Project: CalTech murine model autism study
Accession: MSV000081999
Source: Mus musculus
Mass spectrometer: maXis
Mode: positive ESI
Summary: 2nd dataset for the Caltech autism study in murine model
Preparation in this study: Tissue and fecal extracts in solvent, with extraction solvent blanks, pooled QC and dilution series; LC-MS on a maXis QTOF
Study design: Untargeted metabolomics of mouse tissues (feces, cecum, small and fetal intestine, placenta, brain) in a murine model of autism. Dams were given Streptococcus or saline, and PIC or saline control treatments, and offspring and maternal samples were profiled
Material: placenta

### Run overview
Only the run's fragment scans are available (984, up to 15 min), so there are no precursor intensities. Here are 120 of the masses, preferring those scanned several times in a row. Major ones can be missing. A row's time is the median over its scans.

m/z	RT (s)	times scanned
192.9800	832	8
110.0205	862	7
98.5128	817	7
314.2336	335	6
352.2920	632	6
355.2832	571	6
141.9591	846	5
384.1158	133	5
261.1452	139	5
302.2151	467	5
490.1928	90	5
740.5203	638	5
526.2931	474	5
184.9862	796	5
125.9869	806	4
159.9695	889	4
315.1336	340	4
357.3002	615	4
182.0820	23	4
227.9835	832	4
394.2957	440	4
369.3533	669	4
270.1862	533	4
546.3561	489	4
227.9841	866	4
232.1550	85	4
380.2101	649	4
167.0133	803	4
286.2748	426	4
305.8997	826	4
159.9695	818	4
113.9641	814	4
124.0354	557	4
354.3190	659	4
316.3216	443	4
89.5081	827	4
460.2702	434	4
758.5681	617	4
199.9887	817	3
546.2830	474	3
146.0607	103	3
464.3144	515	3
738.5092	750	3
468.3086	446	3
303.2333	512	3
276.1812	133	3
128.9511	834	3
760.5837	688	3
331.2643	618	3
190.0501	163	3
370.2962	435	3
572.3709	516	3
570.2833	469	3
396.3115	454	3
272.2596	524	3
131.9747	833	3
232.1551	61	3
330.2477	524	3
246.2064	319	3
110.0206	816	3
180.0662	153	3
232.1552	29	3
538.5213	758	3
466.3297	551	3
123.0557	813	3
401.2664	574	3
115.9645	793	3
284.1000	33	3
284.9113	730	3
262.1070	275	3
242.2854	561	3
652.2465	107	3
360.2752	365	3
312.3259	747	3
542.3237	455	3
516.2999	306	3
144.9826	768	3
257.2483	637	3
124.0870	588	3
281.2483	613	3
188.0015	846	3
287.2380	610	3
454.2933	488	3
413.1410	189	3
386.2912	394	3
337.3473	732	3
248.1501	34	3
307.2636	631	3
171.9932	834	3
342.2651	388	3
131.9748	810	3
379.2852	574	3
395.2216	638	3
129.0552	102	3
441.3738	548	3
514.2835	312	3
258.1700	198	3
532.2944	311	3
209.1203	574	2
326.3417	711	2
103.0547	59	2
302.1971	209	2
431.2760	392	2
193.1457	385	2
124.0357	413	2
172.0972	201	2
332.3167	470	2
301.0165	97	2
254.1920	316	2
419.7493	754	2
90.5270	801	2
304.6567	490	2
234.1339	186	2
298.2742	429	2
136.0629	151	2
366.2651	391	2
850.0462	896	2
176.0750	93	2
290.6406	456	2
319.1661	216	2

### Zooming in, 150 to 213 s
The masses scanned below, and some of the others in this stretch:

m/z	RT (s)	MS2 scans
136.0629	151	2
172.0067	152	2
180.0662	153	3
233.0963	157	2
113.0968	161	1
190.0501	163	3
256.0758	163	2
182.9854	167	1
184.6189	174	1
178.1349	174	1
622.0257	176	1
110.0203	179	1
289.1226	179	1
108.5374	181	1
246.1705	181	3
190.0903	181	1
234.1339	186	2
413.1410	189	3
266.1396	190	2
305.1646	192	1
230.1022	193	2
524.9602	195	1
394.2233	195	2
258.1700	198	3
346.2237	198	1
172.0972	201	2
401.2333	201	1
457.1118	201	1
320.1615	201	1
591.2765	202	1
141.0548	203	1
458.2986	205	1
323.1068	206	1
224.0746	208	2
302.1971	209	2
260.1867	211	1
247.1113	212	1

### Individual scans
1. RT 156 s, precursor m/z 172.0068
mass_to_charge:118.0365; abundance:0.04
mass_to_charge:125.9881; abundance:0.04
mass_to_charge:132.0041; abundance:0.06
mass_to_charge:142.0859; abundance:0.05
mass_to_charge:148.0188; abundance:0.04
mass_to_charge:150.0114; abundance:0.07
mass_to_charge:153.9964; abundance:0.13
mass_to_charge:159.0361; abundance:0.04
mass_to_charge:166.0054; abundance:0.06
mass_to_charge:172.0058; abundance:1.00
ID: Losses from the precursor: H2O to 153.9964.

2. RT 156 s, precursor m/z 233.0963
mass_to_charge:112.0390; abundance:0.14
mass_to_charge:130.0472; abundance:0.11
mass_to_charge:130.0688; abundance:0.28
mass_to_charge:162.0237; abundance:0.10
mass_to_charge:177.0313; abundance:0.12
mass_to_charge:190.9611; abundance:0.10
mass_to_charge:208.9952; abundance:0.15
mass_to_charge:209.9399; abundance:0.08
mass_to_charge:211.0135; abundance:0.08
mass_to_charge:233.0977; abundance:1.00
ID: Ion formula probably C9H17N2O3S+. The call may need more than this one scan.

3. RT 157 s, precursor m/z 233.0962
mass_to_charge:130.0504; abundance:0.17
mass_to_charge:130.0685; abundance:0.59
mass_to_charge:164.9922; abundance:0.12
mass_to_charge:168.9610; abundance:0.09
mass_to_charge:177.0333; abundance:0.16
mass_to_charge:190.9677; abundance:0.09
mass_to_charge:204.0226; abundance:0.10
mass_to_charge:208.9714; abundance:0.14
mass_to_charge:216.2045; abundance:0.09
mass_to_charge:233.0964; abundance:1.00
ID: Losses from the precursor: C4H8 to 177.0333. Low-mass fragments fit 130.0504 C5H8NO3+.

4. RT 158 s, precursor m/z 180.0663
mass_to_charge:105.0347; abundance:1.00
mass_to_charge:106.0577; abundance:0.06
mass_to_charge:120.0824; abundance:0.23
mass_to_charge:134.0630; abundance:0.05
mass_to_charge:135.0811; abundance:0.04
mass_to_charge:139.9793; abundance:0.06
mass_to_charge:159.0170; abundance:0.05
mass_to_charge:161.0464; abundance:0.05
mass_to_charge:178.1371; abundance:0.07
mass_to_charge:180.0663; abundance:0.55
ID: Ion formula C9H10NO3+; adduct and structure open. This scan alone may not settle the call. (p = 0.98).
Annotated peaks: 180.0663 = C9H10NO3+ (precursor); 105.0347 = C7H5O+

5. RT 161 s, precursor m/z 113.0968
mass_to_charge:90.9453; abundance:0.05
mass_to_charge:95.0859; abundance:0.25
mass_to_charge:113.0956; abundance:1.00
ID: Ion formula probably C7H13O+. (p = 0.78).
Ranked candidates for C7H12O [M+H]+: 2-methylcyclohexanone, CC1CCCCC1=O 16%; 5-Methyl-5-hexen-2-one, C=C(C)CCC(C)=O 4%; other 80%
Annotated peaks: 113.0956 = C7H13O+ (precursor); 95.0859 = C7H11+

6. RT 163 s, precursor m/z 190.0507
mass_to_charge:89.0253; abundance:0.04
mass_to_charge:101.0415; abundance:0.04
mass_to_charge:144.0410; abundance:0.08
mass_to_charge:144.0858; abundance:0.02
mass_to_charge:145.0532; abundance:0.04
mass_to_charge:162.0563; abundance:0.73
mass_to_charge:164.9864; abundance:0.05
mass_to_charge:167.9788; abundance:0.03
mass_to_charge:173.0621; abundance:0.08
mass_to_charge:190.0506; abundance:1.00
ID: Likely Kynurenic acid, O=C(O)c1cc(=O)c2ccccc2[nH]1 (C10H7NO3, [M+H]+). (p = 0.73). Likely class: Quinolines and derivatives. This scan alone may not settle the call.
Ranked candidates for C10H7NO3 [M+H]+: Kynurenic acid, O=C(O)c1cc(=O)c2ccccc2[nH]1 73%; 8-hydroxy-2-quinolinecarboxylic acid, O=C(O)c1ccc2cccc(O)c2n1 5%; other 22%
Annotated peaks: 190.0506 = C10H8NO3+ (precursor); 162.0563 = C9H8NO2+

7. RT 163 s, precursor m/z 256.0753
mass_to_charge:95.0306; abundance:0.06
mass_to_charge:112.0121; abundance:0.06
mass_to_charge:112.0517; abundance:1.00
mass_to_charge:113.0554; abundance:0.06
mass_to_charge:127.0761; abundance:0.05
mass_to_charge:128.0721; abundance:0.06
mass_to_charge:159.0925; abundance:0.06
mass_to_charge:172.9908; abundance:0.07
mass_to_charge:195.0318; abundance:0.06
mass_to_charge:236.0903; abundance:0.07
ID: Ranked ion formulas (unconfirmed): C10H14N3O3S+ 0.17. Low-mass fragments fit 159.0925 C10H11N2+, 128.0721 C6H10NO2+, 127.0761 C7H11O2+.

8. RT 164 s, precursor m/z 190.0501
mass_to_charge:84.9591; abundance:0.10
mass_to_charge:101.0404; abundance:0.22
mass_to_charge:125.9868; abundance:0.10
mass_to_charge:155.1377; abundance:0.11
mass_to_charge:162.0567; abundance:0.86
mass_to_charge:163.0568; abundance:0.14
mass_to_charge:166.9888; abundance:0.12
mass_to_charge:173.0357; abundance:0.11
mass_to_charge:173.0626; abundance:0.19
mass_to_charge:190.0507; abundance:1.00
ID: Ion formula C10H8NO3+; adduct and structure open. This scan alone may not settle the call.

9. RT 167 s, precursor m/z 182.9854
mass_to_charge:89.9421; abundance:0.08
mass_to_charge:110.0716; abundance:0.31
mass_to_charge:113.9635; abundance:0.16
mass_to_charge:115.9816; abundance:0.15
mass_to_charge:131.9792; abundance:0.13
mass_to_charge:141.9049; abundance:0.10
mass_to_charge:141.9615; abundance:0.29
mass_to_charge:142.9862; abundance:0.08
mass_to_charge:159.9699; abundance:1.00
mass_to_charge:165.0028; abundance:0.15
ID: Likely inorganic or metal-containing ion. (p = 0.65)

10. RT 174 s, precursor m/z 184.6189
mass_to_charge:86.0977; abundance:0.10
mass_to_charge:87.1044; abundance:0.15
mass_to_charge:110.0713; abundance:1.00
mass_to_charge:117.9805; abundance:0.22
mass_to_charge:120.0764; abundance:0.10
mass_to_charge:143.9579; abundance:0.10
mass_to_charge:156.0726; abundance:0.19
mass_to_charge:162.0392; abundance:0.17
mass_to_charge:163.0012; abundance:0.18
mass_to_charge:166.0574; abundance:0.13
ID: Unassigned.

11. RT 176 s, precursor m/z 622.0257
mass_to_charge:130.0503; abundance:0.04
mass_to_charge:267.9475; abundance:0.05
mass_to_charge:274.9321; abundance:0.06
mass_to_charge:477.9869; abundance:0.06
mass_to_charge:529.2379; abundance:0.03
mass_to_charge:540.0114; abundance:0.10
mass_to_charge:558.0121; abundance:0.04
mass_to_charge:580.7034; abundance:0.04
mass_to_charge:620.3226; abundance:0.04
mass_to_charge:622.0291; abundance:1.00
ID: Losses from the precursor: CH2O2 + H2O to 558.0121. Low-mass fragments fit 130.0503 C5H8NO3+.

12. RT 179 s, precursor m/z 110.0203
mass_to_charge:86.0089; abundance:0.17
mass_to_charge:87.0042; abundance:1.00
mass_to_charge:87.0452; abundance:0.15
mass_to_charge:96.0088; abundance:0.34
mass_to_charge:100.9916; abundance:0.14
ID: Likely inorganic or metal-containing ion. This scan alone may not settle the call. (p = 0.90)

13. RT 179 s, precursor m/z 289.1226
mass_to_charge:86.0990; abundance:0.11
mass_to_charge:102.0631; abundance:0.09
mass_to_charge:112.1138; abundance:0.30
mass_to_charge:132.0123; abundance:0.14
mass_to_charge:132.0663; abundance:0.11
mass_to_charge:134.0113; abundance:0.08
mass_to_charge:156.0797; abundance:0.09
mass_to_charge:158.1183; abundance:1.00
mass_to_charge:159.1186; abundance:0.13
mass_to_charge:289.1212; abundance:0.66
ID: Low-mass fragments fit 132.0663 C5H10NO3+.

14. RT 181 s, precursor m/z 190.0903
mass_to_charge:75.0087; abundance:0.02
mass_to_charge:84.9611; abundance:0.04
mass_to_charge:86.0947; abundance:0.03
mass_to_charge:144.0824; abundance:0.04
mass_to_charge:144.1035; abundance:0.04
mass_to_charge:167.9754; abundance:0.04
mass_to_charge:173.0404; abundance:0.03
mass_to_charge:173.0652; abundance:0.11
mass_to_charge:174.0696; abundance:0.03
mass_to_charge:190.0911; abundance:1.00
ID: Ion formula C8H16NO2S+; adduct and structure open. This scan alone may not settle the call.

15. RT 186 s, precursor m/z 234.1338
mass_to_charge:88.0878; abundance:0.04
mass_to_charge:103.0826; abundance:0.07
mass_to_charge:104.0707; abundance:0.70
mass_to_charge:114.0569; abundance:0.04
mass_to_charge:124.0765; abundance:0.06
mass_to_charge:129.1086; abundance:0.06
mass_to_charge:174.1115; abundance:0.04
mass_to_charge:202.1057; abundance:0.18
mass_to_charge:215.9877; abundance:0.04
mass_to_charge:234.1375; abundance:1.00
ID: Ranked ion formulas (unconfirmed): C10H20NO5+ 0.08. Low-mass fragments fit 104.0707 C4H10NO2+, 88.0878 C3H10N3+.

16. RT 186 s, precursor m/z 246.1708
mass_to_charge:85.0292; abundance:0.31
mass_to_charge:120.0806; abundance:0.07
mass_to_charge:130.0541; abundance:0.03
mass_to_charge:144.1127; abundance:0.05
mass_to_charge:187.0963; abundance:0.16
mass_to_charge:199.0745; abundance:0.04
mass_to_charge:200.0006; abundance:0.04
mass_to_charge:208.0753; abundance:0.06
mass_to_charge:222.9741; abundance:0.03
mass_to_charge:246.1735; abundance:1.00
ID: Ranked ion formulas (unconfirmed): C12H24NO4+ 0.19. Low-mass fragments fit 85.0292 C4H5O2+.

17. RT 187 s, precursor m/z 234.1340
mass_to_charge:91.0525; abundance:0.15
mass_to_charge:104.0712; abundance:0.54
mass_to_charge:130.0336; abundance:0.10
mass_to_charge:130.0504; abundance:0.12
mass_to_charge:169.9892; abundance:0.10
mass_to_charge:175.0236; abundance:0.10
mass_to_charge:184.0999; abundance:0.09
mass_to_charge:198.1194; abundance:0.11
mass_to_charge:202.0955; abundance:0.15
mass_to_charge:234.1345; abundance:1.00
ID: Ion C10H20NO5+, likely [M+H]+ of C10H19NO5; structure open.

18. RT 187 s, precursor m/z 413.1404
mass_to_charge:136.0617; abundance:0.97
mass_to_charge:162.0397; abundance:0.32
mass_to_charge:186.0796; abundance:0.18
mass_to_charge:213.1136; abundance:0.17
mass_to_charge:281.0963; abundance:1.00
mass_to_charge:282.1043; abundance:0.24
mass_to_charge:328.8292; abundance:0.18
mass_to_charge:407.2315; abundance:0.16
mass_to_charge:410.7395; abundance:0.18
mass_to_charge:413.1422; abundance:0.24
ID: Likely N6-Threonylcarbamoyladenosine, CC(O)C(NC(=O)Nc1ncnc2c1ncn2C1OC(CO)C(O)C1O)C(=O)O (C15H20N6O8, [M+H]+). (p = 0.70).
Ranked candidates for C15H20N6O8 [M+H]+: N6-Threonylcarbamoyladenosine, CC(O)C(NC(=O)Nc1ncnc2c1ncn2C1OC(CO)C(O)C1O)C(=O)O 70%; other 30%
Annotated peaks: 413.1422 = C15H21N6O8+ (precursor); 282.1043 = C7H16N5O7+; 186.0796 = C11H10N2O+•; 162.0397 = C5H8NO5+

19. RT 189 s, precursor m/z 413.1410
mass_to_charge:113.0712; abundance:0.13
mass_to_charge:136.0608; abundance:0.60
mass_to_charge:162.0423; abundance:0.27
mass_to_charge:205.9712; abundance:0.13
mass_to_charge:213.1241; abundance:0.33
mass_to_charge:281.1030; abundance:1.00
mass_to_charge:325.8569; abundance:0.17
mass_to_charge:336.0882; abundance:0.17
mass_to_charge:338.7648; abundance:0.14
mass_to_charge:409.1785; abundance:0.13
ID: Tentatively N6-Threonylcarbamoyladenosine, CC(O)C(NC(=O)Nc1ncnc2c1ncn2C1OC(CO)C(O)C1O)C(=O)O (C15H20N6O8, [M+H]+). (p = 0.51).
Ranked candidates for C15H20N6O8 [M+H]+: N6-Threonylcarbamoyladenosine, CC(O)C(NC(=O)Nc1ncnc2c1ncn2C1OC(CO)C(O)C1O)C(=O)O 51%; other 49%
Annotated peaks: 213.1241 = C10H17N2O3+; 162.0423 = C6H4N5O+; 136.0608 = C4H10NO4+; 113.0712 = C5H9N2O+

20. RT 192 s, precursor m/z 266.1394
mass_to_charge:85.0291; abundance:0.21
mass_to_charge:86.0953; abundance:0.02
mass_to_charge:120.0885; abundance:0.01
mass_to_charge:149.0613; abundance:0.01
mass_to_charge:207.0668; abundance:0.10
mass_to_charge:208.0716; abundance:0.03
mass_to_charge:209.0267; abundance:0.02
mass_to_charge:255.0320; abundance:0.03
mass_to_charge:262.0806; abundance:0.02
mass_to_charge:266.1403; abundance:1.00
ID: Ion formula C14H20NO4+; adduct and structure open. (p = 0.98).
Annotated peaks: 266.1403 = C14H20NO4+ (precursor); 207.0668 = C11H11O4+; 149.0613 = C9H9O2+; 85.0291 = C4H5O2+

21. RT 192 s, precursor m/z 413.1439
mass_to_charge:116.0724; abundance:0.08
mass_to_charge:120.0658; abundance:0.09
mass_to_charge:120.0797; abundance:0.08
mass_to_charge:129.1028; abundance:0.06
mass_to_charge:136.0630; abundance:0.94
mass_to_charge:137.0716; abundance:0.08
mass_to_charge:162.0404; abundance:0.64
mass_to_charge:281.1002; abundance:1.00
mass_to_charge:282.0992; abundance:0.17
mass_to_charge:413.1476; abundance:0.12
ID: Tentatively N6-Threonylcarbamoyladenosine, CC(O)C(NC(=O)Nc1ncnc2c1ncn2C1OC(CO)C(O)C1O)C(=O)O (C15H20N6O8, [M+H]+). (p = 0.52). Likely class: Purine nucleosides.
Ranked candidates for C15H20N6O8 [M+H]+: N6-Threonylcarbamoyladenosine, CC(O)C(NC(=O)Nc1ncnc2c1ncn2C1OC(CO)C(O)C1O)C(=O)O 52%; other 48%
Annotated peaks: 413.1476 = C15H21N6O8+ (precursor); 281.1002 = C10H13N6O4+; 162.0404 = C5H8NO5+; 137.0716 = C7H9N2O+; 136.0630 = C5H6N5+; 129.1028 = C6H13N2O+; 120.0658 = C4H10NO3+

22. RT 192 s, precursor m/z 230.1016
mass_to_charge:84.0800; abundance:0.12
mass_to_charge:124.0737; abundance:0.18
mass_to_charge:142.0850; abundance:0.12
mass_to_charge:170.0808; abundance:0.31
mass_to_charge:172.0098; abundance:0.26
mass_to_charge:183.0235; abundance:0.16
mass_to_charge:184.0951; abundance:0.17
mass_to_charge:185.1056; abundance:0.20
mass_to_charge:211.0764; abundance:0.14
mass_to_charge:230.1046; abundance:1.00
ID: Losses from the precursor: C2H4O2 to 170.0808.

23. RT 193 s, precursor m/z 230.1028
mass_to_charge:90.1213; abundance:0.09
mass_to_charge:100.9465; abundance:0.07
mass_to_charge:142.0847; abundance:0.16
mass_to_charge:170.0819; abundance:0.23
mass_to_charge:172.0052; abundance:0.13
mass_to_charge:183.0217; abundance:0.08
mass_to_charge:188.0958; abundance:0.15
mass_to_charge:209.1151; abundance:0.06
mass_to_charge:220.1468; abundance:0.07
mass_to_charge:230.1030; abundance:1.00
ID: Losses from the precursor: C2H4O2 to 170.0819.

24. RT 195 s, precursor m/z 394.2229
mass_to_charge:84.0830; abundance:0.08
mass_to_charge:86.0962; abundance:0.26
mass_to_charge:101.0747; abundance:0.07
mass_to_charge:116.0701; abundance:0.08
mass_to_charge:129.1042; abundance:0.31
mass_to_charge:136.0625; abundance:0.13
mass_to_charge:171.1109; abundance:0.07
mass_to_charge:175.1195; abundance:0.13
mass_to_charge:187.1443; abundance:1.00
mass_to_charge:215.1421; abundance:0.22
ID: Low-mass fragments fit 116.0701 C5H10NO2+, 86.0962 C5H12N+.

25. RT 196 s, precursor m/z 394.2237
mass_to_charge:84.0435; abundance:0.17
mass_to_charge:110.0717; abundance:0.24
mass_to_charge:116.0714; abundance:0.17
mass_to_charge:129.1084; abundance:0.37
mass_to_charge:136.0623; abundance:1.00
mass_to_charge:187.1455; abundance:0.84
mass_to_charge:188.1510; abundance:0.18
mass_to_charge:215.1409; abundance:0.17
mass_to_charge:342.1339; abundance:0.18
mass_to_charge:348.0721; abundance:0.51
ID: Low-mass fragments fit 116.0714 C5H10NO2+.

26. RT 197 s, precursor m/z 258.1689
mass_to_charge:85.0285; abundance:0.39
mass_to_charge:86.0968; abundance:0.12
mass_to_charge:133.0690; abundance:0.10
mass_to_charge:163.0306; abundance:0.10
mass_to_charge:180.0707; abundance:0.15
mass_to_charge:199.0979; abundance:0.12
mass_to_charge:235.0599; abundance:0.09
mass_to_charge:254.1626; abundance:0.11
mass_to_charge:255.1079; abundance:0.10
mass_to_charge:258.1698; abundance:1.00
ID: Ion formula probably C13H24NO4+. This scan alone may not settle the call.

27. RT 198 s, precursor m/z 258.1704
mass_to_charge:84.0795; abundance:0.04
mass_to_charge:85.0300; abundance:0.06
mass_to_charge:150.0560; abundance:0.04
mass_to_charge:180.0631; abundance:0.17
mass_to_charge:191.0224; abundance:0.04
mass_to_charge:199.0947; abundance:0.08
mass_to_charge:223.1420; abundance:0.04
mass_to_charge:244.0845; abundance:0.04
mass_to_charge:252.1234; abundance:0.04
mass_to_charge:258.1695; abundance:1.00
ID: Ion formula probably C13H24NO4+. This scan alone may not settle the call.

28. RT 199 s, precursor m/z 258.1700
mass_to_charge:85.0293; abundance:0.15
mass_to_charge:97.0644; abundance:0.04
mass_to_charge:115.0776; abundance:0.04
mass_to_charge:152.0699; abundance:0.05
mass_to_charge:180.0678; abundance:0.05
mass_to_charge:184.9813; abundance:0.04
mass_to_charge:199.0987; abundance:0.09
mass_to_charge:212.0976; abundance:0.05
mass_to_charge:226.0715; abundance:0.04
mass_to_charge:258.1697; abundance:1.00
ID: Ion formula C13H24NO4+; adduct and structure open.

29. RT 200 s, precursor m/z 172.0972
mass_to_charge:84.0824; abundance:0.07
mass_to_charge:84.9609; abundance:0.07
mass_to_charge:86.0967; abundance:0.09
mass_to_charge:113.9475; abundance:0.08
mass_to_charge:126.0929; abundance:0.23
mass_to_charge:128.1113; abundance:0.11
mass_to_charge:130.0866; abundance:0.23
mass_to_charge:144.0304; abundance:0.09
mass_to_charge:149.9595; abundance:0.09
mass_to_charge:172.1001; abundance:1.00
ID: Losses from the precursor: C2H2O to 130.0866, CH2O2 to 126.0929, C3H2O3 to 86.0967. Low-mass fragments fit 126.0929 C7H12NO+, 86.0967 C5H12N+.

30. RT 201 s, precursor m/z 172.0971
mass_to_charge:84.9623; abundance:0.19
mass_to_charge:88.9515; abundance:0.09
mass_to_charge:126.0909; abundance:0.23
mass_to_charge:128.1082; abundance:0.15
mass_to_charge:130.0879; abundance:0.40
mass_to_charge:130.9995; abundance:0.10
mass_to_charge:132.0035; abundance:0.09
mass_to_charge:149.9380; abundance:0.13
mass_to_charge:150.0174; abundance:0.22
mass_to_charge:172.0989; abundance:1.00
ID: Ion C8H14NO3+, likely [M+H]+ of C8H13NO3; structure open.

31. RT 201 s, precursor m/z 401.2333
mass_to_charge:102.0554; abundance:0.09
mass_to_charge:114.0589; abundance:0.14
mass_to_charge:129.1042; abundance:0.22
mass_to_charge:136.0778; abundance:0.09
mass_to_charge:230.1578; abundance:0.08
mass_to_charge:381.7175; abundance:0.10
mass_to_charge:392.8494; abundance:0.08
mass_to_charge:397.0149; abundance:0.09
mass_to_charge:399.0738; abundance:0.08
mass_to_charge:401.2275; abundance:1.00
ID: Low-mass fragments fit 102.0554 C4H8NO2+.

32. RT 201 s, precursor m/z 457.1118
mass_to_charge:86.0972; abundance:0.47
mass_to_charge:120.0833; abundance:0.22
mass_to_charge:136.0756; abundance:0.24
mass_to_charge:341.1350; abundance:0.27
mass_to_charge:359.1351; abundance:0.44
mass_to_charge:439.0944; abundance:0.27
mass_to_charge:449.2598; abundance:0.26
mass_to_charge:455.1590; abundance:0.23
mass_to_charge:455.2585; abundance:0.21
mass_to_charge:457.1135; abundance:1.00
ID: Tentatively flavin mononucleotide, Cc1cc2nc3c(O)nc(=O)nc-3n(CC(O)C(O)C(O)COP(=O)(O)O)c2cc1C (C17H21N4O9P, [M+H]+).

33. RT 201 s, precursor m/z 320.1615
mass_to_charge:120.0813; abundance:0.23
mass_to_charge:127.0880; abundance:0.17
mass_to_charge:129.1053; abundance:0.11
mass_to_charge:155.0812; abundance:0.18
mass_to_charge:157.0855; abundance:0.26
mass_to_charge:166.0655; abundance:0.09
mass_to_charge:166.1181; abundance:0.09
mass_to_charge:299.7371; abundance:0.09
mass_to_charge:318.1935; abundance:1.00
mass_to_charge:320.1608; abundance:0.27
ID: Low-mass fragments fit 127.0880 C6H11N2O+, 120.0813 C8H10N+.

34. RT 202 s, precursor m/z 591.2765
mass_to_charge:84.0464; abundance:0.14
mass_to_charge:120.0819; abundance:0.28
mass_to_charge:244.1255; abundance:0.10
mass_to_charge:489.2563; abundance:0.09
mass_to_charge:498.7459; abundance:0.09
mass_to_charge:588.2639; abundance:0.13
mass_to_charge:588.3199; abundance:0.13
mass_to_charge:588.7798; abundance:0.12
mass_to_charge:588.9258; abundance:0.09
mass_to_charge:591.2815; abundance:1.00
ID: Low-mass fragments fit 120.0819 C8H10N+.

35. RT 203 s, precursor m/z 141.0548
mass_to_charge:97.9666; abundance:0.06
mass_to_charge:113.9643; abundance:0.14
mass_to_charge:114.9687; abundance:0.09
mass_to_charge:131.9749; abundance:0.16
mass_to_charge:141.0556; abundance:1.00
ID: Ion formula probably C7H9O3+.

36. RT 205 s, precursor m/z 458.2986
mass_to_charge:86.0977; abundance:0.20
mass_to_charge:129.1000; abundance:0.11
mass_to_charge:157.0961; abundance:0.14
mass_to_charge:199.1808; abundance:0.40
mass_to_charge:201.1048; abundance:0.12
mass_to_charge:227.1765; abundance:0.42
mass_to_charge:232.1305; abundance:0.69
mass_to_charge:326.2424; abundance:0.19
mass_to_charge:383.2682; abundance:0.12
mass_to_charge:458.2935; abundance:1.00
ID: Losses from the precursor: C2H5NO2 to 383.2682. Low-mass fragments fit 86.0977 C5H12N+.

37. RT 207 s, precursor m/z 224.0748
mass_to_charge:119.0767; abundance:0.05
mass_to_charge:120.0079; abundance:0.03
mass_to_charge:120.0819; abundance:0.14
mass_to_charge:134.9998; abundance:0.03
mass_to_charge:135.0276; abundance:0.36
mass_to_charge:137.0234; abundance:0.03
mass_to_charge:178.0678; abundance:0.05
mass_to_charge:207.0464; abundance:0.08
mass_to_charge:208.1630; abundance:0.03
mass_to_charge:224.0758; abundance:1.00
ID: Ion C11H14NO2S+, likely [M+H]+ of C11H13NO2S; structure open. (p = 0.76). Likely class: Carboxylic acids and derivatives.
Ranked candidates for C11H13NO2S [M+H]+: 2-(4-methylphenyl)-1,3-thiazolidine-4-carboxylic acid, Cc1ccc(C2NC(C(=O)O)CS2)cc1 39%; 2-benzyl-1,3-thiazolidine-4-carboxylic acid, O=C(O)C1CSC(Cc2ccccc2)N1 5%; other 56%
Annotated peaks: 224.0758 = C11H14NO2S+ (precursor); 135.0276 = C8H7S+; 120.0819 = C8H10N+

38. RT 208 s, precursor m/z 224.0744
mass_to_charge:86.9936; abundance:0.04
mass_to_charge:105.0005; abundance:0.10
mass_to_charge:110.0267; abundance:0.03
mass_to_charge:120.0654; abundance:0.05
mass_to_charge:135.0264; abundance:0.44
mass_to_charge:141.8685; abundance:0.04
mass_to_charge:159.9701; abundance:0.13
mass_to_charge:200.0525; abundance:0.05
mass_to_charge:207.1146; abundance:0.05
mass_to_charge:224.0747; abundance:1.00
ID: Ion formula C11H14NO2S+; adduct and structure open. (p = 0.98). Likely class: Carboxylic acids and derivatives. This scan alone may not settle the call.
Annotated peaks: 224.0747 = C11H14NO2S+ (precursor); 135.0264 = C8H7S+; 110.0267 = C2H8NO2S+; 105.0005 = C3H5O2S+

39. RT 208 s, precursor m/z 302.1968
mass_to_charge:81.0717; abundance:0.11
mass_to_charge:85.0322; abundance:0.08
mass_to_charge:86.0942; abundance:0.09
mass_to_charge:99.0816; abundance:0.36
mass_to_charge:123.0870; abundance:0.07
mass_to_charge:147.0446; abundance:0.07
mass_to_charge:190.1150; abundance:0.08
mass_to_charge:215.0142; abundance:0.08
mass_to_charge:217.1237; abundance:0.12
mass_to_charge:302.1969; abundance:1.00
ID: Ion C15H28NO5+, likely [M+H]+ of C15H27NO5; structure open.

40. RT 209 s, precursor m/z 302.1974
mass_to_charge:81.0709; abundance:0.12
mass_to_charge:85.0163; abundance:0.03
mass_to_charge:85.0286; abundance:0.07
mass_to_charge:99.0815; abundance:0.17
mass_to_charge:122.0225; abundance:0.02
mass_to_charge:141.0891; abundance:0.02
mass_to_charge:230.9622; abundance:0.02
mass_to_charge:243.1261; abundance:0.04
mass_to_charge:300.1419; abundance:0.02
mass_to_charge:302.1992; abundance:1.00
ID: Ion formula probably C15H28NO5+. (p = 0.61).
Annotated peaks: 302.1992 = C15H28NO5+ (precursor); 99.0815 = C6H11O+; 85.0286 = C4H5O2+; 81.0709 = C6H9+

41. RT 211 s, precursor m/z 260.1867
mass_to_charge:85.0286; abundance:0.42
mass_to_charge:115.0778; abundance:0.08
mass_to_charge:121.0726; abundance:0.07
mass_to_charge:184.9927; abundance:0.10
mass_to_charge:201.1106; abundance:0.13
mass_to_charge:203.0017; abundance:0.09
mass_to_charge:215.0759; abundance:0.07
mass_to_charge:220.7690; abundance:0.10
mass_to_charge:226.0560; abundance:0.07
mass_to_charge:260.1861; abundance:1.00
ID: Ion formula probably C13H26NO4+.

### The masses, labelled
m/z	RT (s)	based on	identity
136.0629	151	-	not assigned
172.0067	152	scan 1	not assigned
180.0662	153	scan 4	probably C9H10NO3+
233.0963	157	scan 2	tentatively C9H17N2O3S+
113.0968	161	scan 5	tentatively C7H13O+
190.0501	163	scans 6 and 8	likely Kynurenic acid, C10H7NO3 [M+H]+
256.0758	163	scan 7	not assigned
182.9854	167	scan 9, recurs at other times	probably an inorganic or metal-containing ion (perhaps background, or a peak's tail)
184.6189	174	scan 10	not assigned
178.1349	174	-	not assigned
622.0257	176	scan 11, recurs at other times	not assigned (perhaps background, or a peak's tail)
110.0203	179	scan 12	probably an inorganic or metal-containing ion
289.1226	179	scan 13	not assigned
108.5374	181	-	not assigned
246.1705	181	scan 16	not assigned
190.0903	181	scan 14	probably C8H16NO2S+
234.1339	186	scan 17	probably C10H19NO5 [M+H]+
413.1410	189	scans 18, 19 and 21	likely N6-Threonylcarbamoyladenosine, C15H20N6O8 [M+H]+
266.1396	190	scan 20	C14H20NO4+
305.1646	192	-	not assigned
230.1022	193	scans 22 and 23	not assigned
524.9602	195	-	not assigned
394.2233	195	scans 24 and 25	not assigned
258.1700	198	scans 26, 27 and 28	tentatively C13H24NO4+
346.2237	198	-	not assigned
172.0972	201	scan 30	probably C8H13NO3 [M+H]+
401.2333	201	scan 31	not assigned
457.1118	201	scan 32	tentatively flavin mononucleotide, C17H21N4O9P [M+H]+
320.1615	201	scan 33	not assigned
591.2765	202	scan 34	not assigned
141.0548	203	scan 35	tentatively C7H9O3+
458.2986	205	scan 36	not assigned
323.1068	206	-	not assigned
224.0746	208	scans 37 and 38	probably C11H13NO2S [M+H]+
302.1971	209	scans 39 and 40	probably C15H27NO5 [M+H]+
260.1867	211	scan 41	tentatively C13H26NO4+
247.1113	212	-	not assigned